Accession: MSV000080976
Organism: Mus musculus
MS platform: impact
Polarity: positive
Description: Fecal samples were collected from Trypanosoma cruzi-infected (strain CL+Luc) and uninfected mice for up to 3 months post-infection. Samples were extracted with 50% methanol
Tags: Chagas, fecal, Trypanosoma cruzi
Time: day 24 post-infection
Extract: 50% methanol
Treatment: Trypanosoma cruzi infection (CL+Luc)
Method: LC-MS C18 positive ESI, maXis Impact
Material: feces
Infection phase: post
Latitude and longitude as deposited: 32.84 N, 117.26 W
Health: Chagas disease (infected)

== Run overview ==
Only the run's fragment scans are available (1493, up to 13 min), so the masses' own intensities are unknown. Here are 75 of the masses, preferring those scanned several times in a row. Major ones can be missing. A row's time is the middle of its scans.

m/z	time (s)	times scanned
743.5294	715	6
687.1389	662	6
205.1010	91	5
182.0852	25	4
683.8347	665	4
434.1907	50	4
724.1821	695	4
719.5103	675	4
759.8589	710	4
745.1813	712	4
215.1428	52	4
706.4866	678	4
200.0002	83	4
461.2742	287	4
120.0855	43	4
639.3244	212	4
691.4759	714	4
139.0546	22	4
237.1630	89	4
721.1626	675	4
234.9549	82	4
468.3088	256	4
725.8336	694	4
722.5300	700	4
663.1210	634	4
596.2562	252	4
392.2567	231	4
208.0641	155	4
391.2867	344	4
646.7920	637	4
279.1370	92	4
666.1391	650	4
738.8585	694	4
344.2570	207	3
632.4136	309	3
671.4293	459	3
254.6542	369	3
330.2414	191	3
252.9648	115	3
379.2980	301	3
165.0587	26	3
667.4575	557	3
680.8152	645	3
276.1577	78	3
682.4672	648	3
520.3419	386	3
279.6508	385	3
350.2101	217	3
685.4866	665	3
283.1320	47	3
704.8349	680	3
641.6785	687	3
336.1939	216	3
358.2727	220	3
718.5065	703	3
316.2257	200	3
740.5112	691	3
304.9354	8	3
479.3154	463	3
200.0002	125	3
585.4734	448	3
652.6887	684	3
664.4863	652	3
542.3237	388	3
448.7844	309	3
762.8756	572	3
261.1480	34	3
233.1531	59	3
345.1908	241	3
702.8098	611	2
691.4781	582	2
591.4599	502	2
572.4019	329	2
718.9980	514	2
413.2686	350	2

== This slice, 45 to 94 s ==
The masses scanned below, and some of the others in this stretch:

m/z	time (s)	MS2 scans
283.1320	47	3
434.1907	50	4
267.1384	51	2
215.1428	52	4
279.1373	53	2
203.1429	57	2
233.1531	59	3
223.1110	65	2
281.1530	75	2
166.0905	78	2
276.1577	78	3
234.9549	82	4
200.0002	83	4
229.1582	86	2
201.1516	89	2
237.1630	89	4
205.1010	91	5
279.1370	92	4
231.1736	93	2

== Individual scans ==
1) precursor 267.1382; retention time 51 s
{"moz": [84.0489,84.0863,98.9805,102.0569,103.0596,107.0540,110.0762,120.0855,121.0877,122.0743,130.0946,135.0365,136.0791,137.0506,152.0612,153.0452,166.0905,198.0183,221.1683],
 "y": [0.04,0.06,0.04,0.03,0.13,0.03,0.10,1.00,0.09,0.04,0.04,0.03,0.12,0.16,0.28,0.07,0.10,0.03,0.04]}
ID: Tentative composition C18H19O2+. This spectrum alone may not be enough to confirm it. Some main peaks are unassigned, so the spectrum may be mixed.

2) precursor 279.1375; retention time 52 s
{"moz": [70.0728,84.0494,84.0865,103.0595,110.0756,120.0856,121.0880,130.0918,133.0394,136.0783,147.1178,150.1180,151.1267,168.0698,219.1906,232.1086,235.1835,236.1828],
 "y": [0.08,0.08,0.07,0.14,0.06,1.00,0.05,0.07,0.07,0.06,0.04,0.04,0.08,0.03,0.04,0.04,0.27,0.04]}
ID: Tentative composition C14H19N2O4+. This spectrum alone may not be enough to confirm it. Some main peaks are unassigned, so the spectrum may be mixed.

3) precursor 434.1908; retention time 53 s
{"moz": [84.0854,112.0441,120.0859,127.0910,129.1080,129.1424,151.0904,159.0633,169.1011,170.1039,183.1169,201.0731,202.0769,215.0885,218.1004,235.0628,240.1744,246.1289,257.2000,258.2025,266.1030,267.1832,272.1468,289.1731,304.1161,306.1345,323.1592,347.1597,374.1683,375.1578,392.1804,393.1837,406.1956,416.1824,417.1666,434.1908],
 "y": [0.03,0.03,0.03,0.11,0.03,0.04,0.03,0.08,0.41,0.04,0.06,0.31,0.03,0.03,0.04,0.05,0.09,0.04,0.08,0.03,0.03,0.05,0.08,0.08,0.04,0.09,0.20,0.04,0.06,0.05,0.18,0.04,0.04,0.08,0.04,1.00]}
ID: C17H32N5O4S2+; most likely C17H31N5O4S2 as [M+H]+. No structure assigned. Class: Carboxylic acids and derivatives.
Peak formulas, by exact mass: 120.0859 = C5H14NS+; 151.0904 = C5H15N2OS+; 169.1011 = C13H13+; 183.1169 = C14H15+; 201.0731 = C13H13S+; 218.1004 = C13H16NS+; 246.1289 = C10H20N3O2S+ loss of C7H12N2O2S; 266.1030 = C14H20NS2+ loss of C3H12N4O4; 267.1832 = C13H23N4O2+ loss of C4H9NO2S2; 304.1161 = C12H22N3O2S2+ loss of C5H10N2O2; 323.1592 = C12H27N4O2S2+ loss of C5H5NO2; 347.1597 = C14H27N4O2S2+ loss of C3H5NO2; 374.1683 = C15H28N5O2S2+ loss of C2H4O2; 392.1804 = C15H30N5O3S2+ loss of C2H2O; 406.1956 = C16H32N5O3S2+ loss of CO; 416.1824 = C17H30N5O3S2+ loss of H2O; 417.1666 = C17H29N4O4S2+ loss of NH3; 434.1908 = C17H32N5O4S2+ (precursor)

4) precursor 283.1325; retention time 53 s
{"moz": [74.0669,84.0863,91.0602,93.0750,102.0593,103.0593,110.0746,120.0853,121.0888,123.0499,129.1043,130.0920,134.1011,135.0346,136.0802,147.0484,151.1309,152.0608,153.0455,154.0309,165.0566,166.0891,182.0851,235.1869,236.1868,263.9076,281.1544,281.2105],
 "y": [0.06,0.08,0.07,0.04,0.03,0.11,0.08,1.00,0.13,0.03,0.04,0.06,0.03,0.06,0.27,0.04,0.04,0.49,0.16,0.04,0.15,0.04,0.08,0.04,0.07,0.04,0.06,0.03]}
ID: Tentative composition C13H19N2O5+.

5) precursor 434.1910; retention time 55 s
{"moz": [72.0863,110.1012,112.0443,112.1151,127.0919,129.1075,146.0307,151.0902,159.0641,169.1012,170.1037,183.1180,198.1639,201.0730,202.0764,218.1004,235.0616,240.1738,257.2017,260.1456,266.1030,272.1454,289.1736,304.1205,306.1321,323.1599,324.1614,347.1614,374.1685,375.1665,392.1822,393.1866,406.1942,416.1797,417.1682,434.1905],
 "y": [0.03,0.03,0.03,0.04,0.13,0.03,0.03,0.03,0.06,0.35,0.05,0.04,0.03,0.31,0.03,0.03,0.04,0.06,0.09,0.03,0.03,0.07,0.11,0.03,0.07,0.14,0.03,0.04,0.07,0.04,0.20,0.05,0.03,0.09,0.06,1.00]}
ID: C17H32N5O4S2+; most likely C17H31N5O4S2 as [M+H]+. No structure assigned. A better scan would help confirm this.
Peak formulas, by exact mass: 151.0902 = C5H15N2OS+; 169.1012 = C13H13+; 183.1180 = C14H15+; 201.0730 = C13H13S+; 218.1004 = C13H16NS+; 266.1030 = C14H20NS2+ loss of C3H12N4O4; 272.1454 = C12H22N3O2S+ loss of C5H10N2O2S; 306.1321 = C12H24N3O2S2+ loss of C5H8N2O2; 323.1599 = C12H27N4O2S2+ loss of C5H5NO2; 347.1614 = C14H27N4O2S2+ loss of C3H5NO2; 374.1685 = C15H28N5O2S2+ loss of C2H4O2; 375.1665 = C16H29N3O3S2+•; 392.1822 = C15H30N5O3S2+ loss of C2H2O; 406.1942 = C16H32N5O3S2+ loss of CO; 416.1797 = C17H30N5O3S2+ loss of H2O; 417.1682 = C17H29N4O4S2+ loss of NH3; 434.1905 = C17H32N5O4S2+ (precursor)

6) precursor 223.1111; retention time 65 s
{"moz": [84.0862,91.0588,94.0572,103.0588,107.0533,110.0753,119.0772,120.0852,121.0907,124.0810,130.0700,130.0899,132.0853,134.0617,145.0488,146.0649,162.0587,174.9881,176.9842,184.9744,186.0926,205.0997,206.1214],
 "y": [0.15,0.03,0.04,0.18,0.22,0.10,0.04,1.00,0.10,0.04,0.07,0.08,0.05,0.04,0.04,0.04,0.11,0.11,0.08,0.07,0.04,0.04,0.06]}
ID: Ranked ion formulas (unconfirmed): C8H19N2O3S+, score 0.25. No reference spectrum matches.

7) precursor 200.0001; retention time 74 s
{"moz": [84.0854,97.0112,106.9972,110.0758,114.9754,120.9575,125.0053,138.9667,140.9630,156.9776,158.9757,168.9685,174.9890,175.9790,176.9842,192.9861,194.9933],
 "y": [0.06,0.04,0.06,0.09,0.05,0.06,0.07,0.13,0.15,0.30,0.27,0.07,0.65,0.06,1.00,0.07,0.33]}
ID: Likely inorganic or metal-containing ion.

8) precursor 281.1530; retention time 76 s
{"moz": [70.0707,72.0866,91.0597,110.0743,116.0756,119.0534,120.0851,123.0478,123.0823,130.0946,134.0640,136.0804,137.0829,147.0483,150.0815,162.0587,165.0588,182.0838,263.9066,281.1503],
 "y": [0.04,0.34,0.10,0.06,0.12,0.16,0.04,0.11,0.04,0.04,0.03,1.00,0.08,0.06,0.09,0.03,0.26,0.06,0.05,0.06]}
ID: C14H21N2O4+; most likely C14H20N2O4 as [M+H]+. No structure assigned. Some main peaks are unassigned, so the spectrum may be mixed.

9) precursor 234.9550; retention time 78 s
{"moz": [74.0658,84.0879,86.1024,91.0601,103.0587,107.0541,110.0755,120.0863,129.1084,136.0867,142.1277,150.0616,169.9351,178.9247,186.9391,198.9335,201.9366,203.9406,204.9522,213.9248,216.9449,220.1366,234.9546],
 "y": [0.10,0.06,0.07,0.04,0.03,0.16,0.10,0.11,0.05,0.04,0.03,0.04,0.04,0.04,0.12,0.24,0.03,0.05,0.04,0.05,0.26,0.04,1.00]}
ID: Likely inorganic or metal-containing ion. A better scan would help confirm this.

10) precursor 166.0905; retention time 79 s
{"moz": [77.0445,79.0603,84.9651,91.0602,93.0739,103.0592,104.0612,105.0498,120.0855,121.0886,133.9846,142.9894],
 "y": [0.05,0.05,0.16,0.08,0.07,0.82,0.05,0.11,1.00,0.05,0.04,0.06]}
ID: Mass differences fit CH2O2 to 120.0855. Ranked ion formulas (unconfirmed): C6H16NO2S+, score 0.37. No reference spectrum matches.

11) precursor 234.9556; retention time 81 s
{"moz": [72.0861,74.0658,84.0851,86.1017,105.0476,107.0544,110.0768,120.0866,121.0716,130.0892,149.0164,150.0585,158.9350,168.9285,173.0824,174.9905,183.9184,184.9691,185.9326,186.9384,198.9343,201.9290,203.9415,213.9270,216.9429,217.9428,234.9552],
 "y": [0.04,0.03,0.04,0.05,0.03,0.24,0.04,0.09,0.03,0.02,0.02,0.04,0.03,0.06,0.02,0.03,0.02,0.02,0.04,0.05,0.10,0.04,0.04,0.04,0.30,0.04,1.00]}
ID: Likely inorganic or metal-containing ion. A better scan would help confirm this.

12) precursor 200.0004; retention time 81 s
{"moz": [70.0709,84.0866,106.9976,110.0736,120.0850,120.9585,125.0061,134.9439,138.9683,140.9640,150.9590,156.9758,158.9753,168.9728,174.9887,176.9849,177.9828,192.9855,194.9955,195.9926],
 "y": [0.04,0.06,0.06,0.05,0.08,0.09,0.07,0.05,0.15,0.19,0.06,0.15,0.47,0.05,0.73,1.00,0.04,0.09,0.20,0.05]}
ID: Likely inorganic or metal-containing ion.

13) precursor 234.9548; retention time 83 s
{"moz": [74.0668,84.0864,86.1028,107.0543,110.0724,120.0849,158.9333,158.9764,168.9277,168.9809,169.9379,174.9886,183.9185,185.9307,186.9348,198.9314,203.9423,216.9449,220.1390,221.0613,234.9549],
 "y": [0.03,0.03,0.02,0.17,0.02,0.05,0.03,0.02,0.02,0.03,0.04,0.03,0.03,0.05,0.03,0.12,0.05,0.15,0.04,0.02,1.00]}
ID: Likely inorganic or metal-containing ion.

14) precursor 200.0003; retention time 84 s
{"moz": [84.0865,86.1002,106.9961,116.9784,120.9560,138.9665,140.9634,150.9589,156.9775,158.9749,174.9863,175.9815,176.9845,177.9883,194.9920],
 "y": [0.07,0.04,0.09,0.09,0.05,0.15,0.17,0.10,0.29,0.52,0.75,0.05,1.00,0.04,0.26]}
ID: Likely inorganic or metal-containing ion.

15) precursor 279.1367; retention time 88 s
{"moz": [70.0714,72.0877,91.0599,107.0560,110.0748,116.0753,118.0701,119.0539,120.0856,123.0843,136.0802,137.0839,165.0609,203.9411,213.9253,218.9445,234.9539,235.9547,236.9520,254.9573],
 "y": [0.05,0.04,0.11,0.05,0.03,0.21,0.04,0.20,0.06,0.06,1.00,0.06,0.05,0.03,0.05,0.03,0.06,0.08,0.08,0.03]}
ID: Tentative composition C14H19N2O4+. A better scan would help confirm this. Some main peaks are unassigned, so the spectrum may be mixed.

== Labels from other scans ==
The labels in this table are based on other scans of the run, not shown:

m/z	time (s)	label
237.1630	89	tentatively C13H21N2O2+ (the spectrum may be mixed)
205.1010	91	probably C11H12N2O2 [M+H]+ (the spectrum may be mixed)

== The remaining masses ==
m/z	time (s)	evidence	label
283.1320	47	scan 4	tentatively C13H19N2O5+
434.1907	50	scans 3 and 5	probably C17H31N5O4S2 [M+H]+
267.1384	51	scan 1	tentatively C18H19O2+ (the spectrum may be mixed)
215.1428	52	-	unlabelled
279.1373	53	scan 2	tentatively C14H19N2O4+ (the spectrum may be mixed)
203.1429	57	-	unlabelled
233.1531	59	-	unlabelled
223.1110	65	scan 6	unlabelled
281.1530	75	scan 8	probably C14H20N2O4 [M+H]+ (the spectrum may be mixed)
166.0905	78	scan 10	unlabelled
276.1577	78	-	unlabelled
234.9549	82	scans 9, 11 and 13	probably an inorganic or metal-containing ion
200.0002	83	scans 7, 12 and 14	probably an inorganic or metal-containing ion
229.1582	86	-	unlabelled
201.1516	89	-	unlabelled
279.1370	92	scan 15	tentatively C14H19N2O4+ (the spectrum may be mixed)
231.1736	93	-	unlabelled